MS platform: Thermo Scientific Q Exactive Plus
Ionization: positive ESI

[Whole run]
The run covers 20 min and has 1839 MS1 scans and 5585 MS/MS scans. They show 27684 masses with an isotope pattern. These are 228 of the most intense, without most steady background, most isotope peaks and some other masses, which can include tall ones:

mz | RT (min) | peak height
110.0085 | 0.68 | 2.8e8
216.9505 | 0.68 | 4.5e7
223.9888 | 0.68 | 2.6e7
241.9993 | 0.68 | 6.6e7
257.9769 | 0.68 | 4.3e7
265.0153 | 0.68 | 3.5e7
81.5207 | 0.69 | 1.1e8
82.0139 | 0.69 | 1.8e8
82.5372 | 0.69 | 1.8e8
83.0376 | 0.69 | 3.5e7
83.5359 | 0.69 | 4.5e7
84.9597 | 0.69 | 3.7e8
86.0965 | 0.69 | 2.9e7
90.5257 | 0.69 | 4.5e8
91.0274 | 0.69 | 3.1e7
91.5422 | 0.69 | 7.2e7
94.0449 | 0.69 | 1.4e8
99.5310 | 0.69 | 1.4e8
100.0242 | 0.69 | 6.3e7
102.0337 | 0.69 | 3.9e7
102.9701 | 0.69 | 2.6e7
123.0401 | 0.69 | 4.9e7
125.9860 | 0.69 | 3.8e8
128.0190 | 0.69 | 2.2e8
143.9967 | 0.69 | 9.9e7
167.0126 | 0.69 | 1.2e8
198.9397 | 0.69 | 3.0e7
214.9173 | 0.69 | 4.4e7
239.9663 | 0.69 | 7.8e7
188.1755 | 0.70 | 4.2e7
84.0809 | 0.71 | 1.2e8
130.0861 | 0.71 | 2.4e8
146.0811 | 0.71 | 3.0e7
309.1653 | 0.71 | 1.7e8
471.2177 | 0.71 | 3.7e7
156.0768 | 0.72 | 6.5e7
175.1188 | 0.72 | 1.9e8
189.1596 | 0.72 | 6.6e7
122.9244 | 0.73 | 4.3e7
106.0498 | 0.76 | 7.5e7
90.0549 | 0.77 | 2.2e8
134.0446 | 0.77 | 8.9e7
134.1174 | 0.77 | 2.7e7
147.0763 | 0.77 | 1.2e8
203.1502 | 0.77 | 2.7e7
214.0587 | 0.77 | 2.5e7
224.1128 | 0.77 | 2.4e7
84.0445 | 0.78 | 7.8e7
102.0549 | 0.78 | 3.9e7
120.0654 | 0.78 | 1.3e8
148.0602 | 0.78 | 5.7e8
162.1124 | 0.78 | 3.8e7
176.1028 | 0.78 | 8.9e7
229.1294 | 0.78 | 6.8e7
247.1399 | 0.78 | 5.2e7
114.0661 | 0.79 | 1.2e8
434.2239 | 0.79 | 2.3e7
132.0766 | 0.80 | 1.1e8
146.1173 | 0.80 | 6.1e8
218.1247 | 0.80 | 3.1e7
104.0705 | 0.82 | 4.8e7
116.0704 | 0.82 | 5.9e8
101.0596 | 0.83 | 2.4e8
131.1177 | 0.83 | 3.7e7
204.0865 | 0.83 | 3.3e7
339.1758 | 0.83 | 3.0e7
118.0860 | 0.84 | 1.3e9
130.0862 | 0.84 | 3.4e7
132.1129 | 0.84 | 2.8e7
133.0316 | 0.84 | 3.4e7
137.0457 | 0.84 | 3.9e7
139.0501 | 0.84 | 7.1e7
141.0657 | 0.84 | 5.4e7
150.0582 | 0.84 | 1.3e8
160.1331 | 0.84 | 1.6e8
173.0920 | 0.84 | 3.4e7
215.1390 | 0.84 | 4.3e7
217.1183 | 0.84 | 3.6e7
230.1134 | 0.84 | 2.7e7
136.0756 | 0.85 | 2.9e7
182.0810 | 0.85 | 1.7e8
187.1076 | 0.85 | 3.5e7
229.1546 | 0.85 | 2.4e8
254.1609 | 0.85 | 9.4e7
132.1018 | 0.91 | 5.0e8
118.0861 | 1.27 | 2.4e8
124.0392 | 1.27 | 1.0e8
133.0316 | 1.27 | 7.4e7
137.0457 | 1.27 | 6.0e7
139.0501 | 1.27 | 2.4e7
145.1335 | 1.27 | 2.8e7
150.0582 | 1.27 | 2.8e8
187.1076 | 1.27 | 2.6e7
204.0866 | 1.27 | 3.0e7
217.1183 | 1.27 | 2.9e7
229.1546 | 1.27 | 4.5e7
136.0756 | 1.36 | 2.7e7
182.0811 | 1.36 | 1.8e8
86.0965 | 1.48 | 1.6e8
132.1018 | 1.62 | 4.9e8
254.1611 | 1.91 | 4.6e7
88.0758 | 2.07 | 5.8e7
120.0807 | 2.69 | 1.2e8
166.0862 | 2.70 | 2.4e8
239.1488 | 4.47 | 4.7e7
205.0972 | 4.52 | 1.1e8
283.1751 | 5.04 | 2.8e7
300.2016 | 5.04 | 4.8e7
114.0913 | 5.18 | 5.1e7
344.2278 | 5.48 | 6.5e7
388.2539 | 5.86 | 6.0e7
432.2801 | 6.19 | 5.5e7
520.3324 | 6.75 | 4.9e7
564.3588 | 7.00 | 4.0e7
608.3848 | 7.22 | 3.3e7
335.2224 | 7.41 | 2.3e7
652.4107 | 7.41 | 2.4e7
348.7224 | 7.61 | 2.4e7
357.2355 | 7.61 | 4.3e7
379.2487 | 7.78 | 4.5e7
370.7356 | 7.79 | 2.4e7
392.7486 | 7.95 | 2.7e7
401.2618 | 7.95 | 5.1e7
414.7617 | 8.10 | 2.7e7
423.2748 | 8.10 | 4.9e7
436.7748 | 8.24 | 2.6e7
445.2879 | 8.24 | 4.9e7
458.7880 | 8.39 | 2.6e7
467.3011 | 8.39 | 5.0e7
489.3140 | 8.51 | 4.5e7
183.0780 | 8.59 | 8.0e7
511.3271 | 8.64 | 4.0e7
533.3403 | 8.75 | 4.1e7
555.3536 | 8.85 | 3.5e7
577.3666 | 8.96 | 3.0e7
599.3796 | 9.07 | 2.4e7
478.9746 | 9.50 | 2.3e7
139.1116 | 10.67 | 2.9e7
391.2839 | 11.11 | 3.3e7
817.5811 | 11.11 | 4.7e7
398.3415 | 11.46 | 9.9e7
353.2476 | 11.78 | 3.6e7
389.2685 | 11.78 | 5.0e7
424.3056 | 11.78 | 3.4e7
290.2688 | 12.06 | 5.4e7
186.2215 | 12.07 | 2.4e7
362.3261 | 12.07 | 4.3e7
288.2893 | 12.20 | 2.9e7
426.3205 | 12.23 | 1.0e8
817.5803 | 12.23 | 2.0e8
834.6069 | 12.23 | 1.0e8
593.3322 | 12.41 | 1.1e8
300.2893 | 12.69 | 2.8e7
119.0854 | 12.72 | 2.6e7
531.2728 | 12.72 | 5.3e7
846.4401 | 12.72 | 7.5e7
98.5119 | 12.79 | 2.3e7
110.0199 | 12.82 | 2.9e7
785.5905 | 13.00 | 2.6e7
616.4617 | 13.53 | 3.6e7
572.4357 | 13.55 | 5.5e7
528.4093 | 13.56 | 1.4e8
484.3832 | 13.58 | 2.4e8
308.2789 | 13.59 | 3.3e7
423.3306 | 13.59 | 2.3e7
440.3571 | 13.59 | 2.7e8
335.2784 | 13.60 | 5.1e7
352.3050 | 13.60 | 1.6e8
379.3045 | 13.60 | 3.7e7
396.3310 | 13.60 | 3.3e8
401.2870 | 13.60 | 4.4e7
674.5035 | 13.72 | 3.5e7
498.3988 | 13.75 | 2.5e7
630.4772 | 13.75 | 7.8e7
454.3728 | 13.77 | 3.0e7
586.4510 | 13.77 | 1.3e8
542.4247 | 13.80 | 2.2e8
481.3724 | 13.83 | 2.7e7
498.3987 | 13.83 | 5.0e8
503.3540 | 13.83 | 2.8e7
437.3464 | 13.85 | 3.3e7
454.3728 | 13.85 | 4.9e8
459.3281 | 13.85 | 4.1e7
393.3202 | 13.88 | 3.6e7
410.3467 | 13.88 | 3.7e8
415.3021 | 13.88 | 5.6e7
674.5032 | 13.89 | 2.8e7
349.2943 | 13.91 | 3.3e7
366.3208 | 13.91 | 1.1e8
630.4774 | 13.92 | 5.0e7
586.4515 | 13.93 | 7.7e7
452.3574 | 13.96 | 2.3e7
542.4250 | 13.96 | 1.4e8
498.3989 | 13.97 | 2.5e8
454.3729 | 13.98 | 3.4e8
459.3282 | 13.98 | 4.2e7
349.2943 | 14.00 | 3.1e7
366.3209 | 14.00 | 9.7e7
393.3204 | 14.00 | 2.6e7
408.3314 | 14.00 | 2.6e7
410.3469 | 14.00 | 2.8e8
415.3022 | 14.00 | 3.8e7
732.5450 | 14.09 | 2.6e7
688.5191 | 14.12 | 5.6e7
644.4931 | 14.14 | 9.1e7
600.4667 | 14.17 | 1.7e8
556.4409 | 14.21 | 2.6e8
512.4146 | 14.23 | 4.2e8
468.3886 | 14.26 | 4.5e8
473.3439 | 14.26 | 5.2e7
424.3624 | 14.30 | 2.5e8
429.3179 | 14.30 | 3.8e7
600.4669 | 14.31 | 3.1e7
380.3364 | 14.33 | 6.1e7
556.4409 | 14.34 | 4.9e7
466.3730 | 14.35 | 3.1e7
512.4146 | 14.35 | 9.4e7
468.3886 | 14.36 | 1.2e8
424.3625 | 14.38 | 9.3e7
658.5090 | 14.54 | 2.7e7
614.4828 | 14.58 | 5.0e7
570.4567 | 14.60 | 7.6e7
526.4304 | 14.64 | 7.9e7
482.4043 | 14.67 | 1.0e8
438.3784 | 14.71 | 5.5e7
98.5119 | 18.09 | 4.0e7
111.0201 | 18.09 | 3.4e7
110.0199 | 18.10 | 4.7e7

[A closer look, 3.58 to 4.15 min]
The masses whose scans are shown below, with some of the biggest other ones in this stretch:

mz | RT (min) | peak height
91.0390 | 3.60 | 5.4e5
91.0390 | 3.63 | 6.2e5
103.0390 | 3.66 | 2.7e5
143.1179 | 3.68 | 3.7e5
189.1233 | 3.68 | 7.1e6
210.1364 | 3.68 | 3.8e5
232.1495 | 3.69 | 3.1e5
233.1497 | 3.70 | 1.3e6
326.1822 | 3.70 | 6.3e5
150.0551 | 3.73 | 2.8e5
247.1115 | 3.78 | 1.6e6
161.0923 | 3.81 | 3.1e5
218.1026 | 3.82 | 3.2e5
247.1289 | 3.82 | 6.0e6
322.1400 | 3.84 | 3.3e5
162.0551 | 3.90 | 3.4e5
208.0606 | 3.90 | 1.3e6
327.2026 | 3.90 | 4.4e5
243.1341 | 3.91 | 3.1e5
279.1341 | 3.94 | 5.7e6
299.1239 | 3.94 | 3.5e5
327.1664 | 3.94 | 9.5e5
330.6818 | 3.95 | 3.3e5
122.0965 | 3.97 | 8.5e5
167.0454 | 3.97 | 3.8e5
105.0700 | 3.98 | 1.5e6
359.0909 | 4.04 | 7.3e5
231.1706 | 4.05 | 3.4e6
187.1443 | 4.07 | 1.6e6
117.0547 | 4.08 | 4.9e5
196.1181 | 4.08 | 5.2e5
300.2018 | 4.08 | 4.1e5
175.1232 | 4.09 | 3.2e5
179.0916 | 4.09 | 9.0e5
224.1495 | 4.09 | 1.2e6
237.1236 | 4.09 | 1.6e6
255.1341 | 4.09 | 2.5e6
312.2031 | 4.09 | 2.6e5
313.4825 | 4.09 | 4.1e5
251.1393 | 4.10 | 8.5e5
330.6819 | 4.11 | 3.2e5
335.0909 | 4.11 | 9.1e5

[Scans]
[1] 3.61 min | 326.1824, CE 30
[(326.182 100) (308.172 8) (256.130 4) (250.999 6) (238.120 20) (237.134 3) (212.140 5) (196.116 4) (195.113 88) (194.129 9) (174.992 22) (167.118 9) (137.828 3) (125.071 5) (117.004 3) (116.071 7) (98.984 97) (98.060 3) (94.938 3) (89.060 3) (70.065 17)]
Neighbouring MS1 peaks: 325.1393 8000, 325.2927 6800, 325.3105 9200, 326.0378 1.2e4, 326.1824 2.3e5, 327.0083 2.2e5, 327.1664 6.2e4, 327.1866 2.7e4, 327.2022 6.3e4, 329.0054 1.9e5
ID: Fragments with one fitting formula: 167.118 C9H15N2O+, 125.071 C6H9N2O+, 116.071 C5H10NO2+, 70.065 C4H8N+. Possible markers: 70.065 (proline immonium). No formula scored well. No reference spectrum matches.

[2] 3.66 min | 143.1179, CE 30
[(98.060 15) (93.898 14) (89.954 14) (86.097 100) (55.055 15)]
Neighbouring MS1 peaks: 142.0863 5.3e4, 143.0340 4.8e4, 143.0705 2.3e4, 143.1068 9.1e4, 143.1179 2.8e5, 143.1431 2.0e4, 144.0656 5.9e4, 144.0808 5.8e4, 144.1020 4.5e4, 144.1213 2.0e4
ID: Composition C7H15N2O+; not identified further.
Peak assignments:
  55.055 C4H7+ (C3H8N2O lost)
  86.097 C5H12N+ (C2H3NO lost)
  98.060 C5H8NO+ (C2H7N lost)

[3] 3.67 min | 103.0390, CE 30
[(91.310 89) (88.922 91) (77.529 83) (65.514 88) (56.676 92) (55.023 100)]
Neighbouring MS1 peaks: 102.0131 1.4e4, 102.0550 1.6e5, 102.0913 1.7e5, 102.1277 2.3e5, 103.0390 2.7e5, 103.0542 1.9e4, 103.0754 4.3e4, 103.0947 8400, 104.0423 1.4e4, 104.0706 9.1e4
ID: Ion formula probably C4H7O3+. May be an in-source fragment. Some main peaks are unassigned, so the spectrum may be mixed.

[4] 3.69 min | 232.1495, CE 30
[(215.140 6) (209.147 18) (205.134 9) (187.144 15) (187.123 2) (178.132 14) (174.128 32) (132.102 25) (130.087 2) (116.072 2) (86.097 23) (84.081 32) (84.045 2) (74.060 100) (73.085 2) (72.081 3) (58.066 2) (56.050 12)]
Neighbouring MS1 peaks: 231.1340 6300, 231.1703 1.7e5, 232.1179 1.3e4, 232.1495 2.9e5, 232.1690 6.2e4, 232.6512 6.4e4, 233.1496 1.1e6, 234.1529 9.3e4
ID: Fragments with one fitting formula: 86.097 C5H12N+, 84.081 C5H10N+, 74.060 C3H8NO+, 56.050 C3H6N+. Possible markers: 86.097 (leucine or isoleucine immonium), 84.081 (lysine or pipecolate immonium). No formula scored well. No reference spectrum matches.

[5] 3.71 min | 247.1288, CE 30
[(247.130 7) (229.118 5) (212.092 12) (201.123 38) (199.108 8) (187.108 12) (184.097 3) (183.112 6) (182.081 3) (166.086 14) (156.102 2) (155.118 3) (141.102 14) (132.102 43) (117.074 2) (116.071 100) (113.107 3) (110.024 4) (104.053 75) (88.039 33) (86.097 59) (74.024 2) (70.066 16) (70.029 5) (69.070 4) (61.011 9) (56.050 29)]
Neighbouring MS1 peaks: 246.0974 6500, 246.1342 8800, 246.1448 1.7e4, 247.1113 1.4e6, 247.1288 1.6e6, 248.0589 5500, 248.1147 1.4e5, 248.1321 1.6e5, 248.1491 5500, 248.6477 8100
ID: Tentatively Asp-Ile, CCC(C)C(NC(=O)C(N)CC(=O)O)C(=O)O or a related isomer (C10H18N2O5, [M+H]+).
Peak assignments:
  56.050 C3H6N+ (C7H13NO5 lost)
  70.029 C3H4NO+ (C7H15NO4 lost)
  70.066 C4H8N+ (C6H11NO5 lost)
  86.097 C5H12N+ (C5H7NO5 lost)
  88.039 C3H6NO2+ (C7H13NO3 lost)
  110.024 C5H4NO2+
  116.071 C5H10NO2+ (C5H9NO3 lost)
  132.102 C6H14NO2+ (C4H5NO3 lost)
  141.102 C7H13N2O+ (C3H6O4 lost)
  166.086 C9H12NO2+
  183.112 C9H15N2O2+ (CH2O2 + H2O lost)
  187.108 C8H15N2O3+ (C2H4O2 lost)
  199.108 C9H15N2O3+ (CH4O2 lost)
  201.123 C9H17N2O3+ (CH2O2 lost)
  212.092 C10H14NO4+ (H2O + NH3 lost)
  229.118 C10H17N2O4+ (H2O lost)
  247.130 C10H19N2O5+ precursor

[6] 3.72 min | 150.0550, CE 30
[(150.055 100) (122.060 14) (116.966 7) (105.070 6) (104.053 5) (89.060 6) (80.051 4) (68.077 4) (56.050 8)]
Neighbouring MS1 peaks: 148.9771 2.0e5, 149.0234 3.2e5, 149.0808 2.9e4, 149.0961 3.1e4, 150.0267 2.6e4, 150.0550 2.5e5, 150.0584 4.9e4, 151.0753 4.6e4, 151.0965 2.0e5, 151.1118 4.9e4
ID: Ion formula probably C8H8NO2+.

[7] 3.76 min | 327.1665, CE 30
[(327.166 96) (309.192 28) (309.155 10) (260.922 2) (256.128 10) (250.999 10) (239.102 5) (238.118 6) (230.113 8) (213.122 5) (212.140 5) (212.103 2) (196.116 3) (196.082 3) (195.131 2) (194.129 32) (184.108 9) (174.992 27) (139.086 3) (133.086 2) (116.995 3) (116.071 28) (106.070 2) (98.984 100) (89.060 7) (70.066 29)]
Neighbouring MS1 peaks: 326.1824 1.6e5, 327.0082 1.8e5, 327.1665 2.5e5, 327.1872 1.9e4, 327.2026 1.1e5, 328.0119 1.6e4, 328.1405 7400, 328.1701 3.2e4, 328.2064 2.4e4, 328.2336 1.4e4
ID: Ion formula probably C14H23N4O5+. Another ion of the same compound would help confirm this. The spectrum may be mixed.

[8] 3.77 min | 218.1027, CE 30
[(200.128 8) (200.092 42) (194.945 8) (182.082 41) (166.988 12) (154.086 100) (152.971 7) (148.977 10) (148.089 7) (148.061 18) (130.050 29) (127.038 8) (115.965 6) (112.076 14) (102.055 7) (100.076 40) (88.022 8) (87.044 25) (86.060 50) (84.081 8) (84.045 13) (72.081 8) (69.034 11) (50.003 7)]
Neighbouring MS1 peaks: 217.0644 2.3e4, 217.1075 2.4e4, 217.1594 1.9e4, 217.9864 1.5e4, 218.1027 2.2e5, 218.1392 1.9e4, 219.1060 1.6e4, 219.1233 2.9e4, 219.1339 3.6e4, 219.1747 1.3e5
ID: Ion C9H16NO5+, likely [M+H]+ of C9H15NO5; structure open.
Peak assignments:
  50.003 C3N+
  69.034 C4H5O+ (C5H11NO4 lost)
  72.081 C4H10N+ (C5H6O5 lost)
  84.045 C4H6NO+ (C5H10O4 lost)
  84.081 C5H10N+ (C4H6O5 lost)
  86.060 C4H8NO+ (C5H8O4 lost)
  87.044 C4H7O2+ (C5H9NO3 lost)
  100.076 C5H10NO+ (C4H6O4 lost)
  102.055 C4H8NO2+ (C5H8O3 lost)
  112.076 C6H10NO+ (C3H6O4 lost)
  127.038 C6H7O3+ (C3H9NO2 lost)
  130.050 C5H8NO3+ (C4H8O2 lost)
  148.061 C5H10NO4+ (C4H6O lost)
  154.086 C8H12NO2+ (CH2O2 + H2O lost)
  182.082 C9H12NO3+ (2 H2O lost)
  200.092 C9H14NO4+ (H2O lost)
Structure candidates for C9H15NO5 [M+H]+, most likely first:
  2-(butanoylamino)pentanedioic acid, CCCC(=O)NC(CCC(=O)O)C(=O)O: 10%
  5-(3-carboxypropylamino)-5-oxopentanoic acid, O=C(O)CCCNC(=O)CCCC(=O)O (in silico): 8%
  something else: 82%

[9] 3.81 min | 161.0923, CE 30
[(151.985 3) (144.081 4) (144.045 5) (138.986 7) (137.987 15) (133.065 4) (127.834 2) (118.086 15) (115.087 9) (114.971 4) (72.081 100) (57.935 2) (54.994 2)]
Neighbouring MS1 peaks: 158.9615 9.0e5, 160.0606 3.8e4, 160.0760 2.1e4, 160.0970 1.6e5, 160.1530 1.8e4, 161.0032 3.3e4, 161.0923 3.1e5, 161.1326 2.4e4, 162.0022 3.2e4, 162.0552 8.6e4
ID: Mass differences fit HNCO to 118.086. Fragments with one fitting formula: 118.086 C5H12NO2+, 115.087 C5H11N2O+, 72.081 C4H10N+. No formula scored well. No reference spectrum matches.

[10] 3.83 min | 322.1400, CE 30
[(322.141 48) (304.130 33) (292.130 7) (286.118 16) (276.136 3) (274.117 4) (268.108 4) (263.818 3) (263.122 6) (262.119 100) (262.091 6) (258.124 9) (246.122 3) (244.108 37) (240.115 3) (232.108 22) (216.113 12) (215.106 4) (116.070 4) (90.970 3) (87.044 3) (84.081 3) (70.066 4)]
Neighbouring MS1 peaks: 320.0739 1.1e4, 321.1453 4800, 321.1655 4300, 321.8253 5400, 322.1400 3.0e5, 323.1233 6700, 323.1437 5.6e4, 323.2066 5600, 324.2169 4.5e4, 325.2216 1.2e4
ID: Ion C15H20N3O5+, likely [M+H]+ of C15H19N3O5; structure open.
Peak assignments:
  216.113 C12H14N3O+ (C3H6O4 lost)
  232.108 C12H14N3O2+ (C3H6O3 lost)
  244.108 C13H14N3O2+ (C2H6O3 lost)
  258.124 C14H16N3O2+ (CH2O2 + H2O lost)
  262.119 C13H16N3O3+ (C2H4O2 lost)
  286.118 C15H16N3O3+ (2 H2O lost)
  292.130 C14H18N3O4+ (CH2O lost)
  304.130 C15H18N3O4+ (H2O lost)
  322.141 C15H20N3O5+ precursor

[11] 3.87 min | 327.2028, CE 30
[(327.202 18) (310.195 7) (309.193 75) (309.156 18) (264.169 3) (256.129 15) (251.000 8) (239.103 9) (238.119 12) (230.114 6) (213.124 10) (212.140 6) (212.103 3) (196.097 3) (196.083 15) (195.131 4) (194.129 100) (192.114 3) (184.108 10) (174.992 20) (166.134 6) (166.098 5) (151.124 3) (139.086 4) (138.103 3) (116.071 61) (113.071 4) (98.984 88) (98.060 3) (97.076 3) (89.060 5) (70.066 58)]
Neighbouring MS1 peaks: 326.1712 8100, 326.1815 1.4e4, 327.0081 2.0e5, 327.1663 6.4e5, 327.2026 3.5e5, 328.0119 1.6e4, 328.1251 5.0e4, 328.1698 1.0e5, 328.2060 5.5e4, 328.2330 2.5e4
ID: Ion formula probably C15H27N4O4+. The spectrum may be mixed.
Peak assignments:
  70.066 C4H8N+
  116.071 C5H10NO2+
  139.086 C7H11N2O+ (C8H16N2O3 lost)
  166.098 C8H12N3O+ (C7H15NO3 lost)
  166.134 C9H16N3+ (C6H11NO4 lost)
  184.108 C8H14N3O2+ (C7H13NO2 lost)
  194.129 C10H16N3O+ (C5H11NO3 lost)
  212.140 C10H18N3O2+ (C5H9NO2 lost)
  213.124 C10H17N2O3+ (C5H10N2O lost)
  230.114 C9H16N3O4+ (C6H11N lost)
  238.119 C11H16N3O3+ (C4H11NO lost)
  239.103 C11H15N2O4+ (C4H12N2 lost)
  256.129 C11H18N3O4+ (C4H9N lost)
  309.193 C15H25N4O3+ (H2O lost)
  327.202 C15H27N4O4+ precursor

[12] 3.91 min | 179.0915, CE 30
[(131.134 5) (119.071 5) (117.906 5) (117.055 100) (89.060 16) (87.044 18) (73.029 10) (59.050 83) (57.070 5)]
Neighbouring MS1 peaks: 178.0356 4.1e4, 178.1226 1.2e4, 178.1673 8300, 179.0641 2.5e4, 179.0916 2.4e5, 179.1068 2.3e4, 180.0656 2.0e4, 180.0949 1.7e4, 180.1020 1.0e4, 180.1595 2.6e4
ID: Ion C7H15O5+, likely [M+H]+ of C7H14O5; structure open.
Peak assignments:
  57.070 C4H9+ (C3H6O5 lost)
  59.050 C3H7O+ (C4H8O4 lost)
  73.029 C3H5O2+ (C4H10O3 lost)
  87.044 C4H7O2+ (C3H8O3 lost)
  89.060 C4H9O2+ (C3H6O3 lost)
  117.055 C5H9O3+ (C2H6O2 lost)
  119.071 C5H11O3+ (C2H4O2 lost)
Structure candidates for C7H14O5 [M+H]+, most likely first:
  2-(2-hydroxyethoxy)ethyl 2-methoxyacetate, COCC(=O)OCCOCCO: 7%
  methyl 2-[2-(2-hydroxyethoxy)ethoxy]acetate, COC(=O)COCCOCCO: 6%
  something else: 87%

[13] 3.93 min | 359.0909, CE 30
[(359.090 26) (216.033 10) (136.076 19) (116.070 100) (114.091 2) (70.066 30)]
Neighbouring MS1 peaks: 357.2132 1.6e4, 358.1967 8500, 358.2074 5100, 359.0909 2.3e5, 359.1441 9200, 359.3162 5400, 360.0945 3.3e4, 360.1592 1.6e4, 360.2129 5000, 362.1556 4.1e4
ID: Ion C14H19N2O7S+, likely [M+H]+ of C14H18N2O7S; structure open.
Peak assignments:
  70.066 C4H8N+
  116.070 C5H10NO2+
  136.076 C8H10NO+
  216.033 C8H10NO4S+ (C6H9NO3 lost)
  359.090 C14H19N2O7S+ precursor
Structure candidates for C14H18N2O7S [M+H]+, most likely first:
  NC(Cc1ccc(OS(=O)(=O)O)cc1)C(=O)N1CCCC1C(=O)O (in silico): 21%
  something else: 79%

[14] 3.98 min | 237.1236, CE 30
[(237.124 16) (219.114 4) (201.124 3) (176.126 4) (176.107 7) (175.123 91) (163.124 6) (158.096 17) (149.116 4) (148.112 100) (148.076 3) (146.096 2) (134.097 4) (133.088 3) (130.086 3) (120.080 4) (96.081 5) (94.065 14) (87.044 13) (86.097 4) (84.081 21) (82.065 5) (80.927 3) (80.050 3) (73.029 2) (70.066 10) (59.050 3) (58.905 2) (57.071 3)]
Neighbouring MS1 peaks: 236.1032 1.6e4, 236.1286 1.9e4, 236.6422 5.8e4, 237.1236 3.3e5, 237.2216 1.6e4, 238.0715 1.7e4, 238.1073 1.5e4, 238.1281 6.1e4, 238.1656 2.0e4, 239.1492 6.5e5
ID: Composition C12H17N2O3+; not identified further.
Peak assignments:
  70.066 C4H8N+ (C8H9NO3 lost)
  82.065 C5H8N+ (C7H9NO3 lost)
  84.081 C5H10N+ (C7H7NO3 lost)
  86.097 C5H12N+ (C7H5NO3 lost)
  87.044 C4H7O2+ (C8H10N2O lost)
  94.065 C6H8N+ (C6H9NO3 lost)
  96.081 C6H10N+ (C6H7NO3 lost)
  148.112 C10H14N+ (C2H3NO3 lost)
  158.096 C11H12N+ (CH5NO3 lost)
  163.124 C10H15N2+ (C2H2O3 lost)
  175.123 C11H15N2+ (CH2O3 lost)
  176.107 C11H14NO+ (CH3NO2 lost)
  237.124 C12H17N2O3+ precursor
Structure candidates for C12H18N2O4 [M+H-H2O]+, most likely first:
  pyrraline, NC(CCCCn1c(C=O)ccc1CO)C(=O)O: 25%
  something else: 75%

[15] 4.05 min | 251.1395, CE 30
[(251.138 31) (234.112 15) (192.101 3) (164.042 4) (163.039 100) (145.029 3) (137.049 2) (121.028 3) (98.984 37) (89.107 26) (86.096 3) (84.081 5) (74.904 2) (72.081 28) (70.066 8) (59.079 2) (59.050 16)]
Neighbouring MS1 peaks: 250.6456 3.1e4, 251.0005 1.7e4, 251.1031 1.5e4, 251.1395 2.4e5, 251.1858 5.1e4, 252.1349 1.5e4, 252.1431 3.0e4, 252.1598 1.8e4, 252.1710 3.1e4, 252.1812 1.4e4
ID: Tentatively Caffeoyl putrescin, NCCCCNC(=O)C=Cc1ccc(O)c(O)c1 (C13H18N2O3, [M+H]+).
Peak assignments:
  59.050 C3H7O+ (C10H12N2O2 lost)
  70.066 C4H8N+ (C9H11NO3 lost)
  72.081 C4H10N+ (C9H9NO3 lost)
  84.081 C5H10N+ (C8H9NO3 lost)
  89.107 C4H13N2+ (C9H6O3 lost)
  163.039 C9H7O3+ (C4H12N2 lost)
  234.112 C13H16NO3+ (NH3 lost)
  251.138 C13H19N2O3+ precursor
Structure candidates for C13H18N2O3 [M+H]+, most likely first:
  Caffeoyl putrescin, NCCCCNC(=O)C=Cc1ccc(O)c(O)c1: 68%
  4,4-diamino-1-(3,4-dihydroxyphenyl)hept-1-en-3-one, CCCC(N)(N)C(=O)C=Cc1ccc(O)c(O)c1: 4%
  something else: 28%

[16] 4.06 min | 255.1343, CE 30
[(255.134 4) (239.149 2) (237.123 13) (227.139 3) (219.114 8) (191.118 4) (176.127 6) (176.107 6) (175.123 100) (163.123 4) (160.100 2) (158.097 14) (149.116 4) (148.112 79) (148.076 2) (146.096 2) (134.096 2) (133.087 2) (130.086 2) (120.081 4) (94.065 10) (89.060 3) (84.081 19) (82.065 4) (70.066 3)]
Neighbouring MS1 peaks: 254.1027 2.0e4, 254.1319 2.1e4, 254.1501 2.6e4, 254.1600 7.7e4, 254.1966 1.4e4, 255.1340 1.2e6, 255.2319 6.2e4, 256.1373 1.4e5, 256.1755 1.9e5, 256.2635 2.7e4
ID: Composition C12H19N2O4+; not identified further. Likely class: Carboxylic acids and derivatives.
Peak assignments:
  82.065 C5H8N+ (C7H11NO4 lost)
  84.081 C5H10N+ (C7H9NO4 lost)
  94.065 C6H8N+ (C6H11NO4 lost)
  148.112 C10H14N+ (C2H5NO4 lost)
  158.097 C11H12N+
  175.123 C11H15N2+ (CH4O4 lost)
  176.107 C11H14NO+ (CH5NO3 lost)
  219.114 C12H15N2O2+ (2 H2O lost)
  237.123 C12H17N2O3+ (H2O lost)
  255.134 C12H19N2O4+ precursor

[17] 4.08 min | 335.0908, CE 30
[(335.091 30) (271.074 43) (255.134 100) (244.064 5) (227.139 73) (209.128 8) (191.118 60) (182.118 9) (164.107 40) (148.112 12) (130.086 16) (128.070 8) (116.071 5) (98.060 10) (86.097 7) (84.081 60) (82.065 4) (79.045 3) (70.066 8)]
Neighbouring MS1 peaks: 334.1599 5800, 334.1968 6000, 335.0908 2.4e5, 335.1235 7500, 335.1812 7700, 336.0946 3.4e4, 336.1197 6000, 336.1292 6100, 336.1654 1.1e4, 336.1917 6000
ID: Ion C12H19N2O7S+, likely [M+H]+ of C12H18N2O7S; structure open.
Peak assignments:
  70.066 C4H8N+
  82.065 C5H8N+
  84.081 C5H10N+
  86.097 C5H12N+
  98.060 C5H8NO+
  116.071 C5H10NO2+
  128.070 C6H10NO2+
  130.086 C6H12NO2+
  148.112 C10H14N+ (C2H5NO7S lost)
  164.107 C10H14NO+ (C2H5NO6S lost)
  182.118 C10H16NO2+ (C2H3NO5S lost)
  191.118 C11H15N2O+ (CH4O6S lost)
  209.128 C11H17N2O2+ (CH2O5S lost)
  227.139 C11H19N2O3+ (CO4S lost)
  244.064 C10H14NO4S+ (C2H5NO3 lost)
  255.134 C12H19N2O4+ (SO3 lost)
  271.074 C11H15N2O4S+ (CH2O2 + H2O lost)
  335.091 C12H19N2O7S+ precursor

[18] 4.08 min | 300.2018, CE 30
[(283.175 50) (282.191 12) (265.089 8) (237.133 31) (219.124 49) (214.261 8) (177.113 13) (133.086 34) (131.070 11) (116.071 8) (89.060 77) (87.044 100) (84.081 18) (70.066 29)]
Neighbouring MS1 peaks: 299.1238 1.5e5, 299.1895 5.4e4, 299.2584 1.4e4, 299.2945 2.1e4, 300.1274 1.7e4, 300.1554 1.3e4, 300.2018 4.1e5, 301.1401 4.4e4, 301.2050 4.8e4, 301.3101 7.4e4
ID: Composition C12H30NO7+; not identified further. Likely class: Organooxygen compounds.
Peak assignments:
  87.044 C4H7O2+
  89.060 C4H9O2+
  131.070 C6H11O3+
  219.124 C10H19O5+
  237.133 C10H21O6+
  282.191 C12H28NO6+ (H2O lost)
  283.175 C12H27O7+ (NH3 lost)

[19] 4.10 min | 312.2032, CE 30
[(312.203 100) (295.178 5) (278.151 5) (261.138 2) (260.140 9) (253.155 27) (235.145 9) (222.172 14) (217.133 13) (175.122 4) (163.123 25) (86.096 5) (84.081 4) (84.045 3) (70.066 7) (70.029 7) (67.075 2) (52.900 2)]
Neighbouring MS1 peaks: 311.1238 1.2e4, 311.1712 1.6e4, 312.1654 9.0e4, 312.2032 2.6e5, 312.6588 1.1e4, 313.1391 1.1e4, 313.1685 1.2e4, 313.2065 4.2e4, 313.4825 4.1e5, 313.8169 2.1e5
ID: Mass differences fit NH3 to 295.178. Formula candidates: C14H26N5O3+, score 0.67. If right, neutral C14H25N5O3, [M+H]+. Assuming C14H26N5O3+: peaks explained: 253.155 C13H21N2O3+, 235.145 C13H19N2O2+, 222.172 C11H20N5+, 217.133 C13H17N2O+, 175.122 C11H15N2+, 163.123 C10H15N2+, 86.096 C5H12N+, 84.081 C5H10N+, 84.045 C4H6NO+, 70.066 C4H8N+, 70.029 C3H4NO+. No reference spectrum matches.

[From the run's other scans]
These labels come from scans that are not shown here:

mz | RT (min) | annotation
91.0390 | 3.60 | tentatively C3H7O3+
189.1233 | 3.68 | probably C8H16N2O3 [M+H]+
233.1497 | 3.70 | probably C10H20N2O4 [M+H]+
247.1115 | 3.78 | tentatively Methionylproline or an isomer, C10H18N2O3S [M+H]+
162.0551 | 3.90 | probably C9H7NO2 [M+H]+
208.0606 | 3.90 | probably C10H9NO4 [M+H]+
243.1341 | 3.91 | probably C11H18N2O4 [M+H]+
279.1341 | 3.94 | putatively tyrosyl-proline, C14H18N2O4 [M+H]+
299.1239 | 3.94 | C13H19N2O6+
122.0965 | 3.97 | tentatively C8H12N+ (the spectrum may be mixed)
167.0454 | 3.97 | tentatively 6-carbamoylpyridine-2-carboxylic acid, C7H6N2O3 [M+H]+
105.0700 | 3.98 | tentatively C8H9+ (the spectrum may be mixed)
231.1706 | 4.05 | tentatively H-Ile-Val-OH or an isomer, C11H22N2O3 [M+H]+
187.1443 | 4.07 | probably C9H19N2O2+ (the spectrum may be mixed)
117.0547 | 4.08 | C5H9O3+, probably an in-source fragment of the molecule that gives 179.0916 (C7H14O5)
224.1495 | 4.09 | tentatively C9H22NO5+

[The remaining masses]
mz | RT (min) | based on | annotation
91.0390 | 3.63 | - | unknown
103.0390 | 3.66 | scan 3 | tentatively C4H7O3+ (the spectrum may be mixed)
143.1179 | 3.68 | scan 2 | C7H15N2O+
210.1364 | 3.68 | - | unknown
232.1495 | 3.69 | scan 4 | unknown
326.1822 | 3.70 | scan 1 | unknown
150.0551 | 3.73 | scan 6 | tentatively C8H8NO2+
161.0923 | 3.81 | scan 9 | unknown
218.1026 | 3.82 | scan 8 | probably C9H15NO5 [M+H]+
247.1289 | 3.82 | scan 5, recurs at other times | tentatively Asp-Ile or an isomer, C10H18N2O5 [M+H]+ (perhaps background, or a peak's tail)
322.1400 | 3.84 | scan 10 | probably C15H19N3O5 [M+H]+
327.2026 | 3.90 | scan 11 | tentatively C15H27N4O4+ (the spectrum may be mixed)
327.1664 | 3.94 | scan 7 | tentatively C14H23N4O5+ (the spectrum may be mixed)
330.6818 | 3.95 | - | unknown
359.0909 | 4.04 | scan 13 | probably C14H18N2O7S [M+H]+
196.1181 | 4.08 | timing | probably [M+NH4]+ of the molecule that gives 179.0916 (C7H14O5)
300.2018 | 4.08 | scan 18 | C12H30NO7+
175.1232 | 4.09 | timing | probably an in-source fragment of the molecule that gives 255.1341 (C12H19N2O4+)
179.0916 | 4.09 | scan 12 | probably C7H14O5 [M+H]+
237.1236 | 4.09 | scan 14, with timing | C12H17N2O3+, probably an in-source fragment of the molecule that gives 255.1341 (C12H19N2O4+)
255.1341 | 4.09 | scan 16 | C12H19N2O4+
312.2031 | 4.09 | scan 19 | unknown
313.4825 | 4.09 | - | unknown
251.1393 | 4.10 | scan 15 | tentatively Caffeoyl putrescin, C13H18N2O3 [M+H]+
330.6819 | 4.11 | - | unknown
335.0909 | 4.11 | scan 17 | probably C12H18N2O7S [M+H]+

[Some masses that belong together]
- At 4.09 min, 3 masses probably come from one molecule, C7H14O5: 179.0916 [M+H]+, 196.1181 [M+NH4]+ and 117.0547 fragment.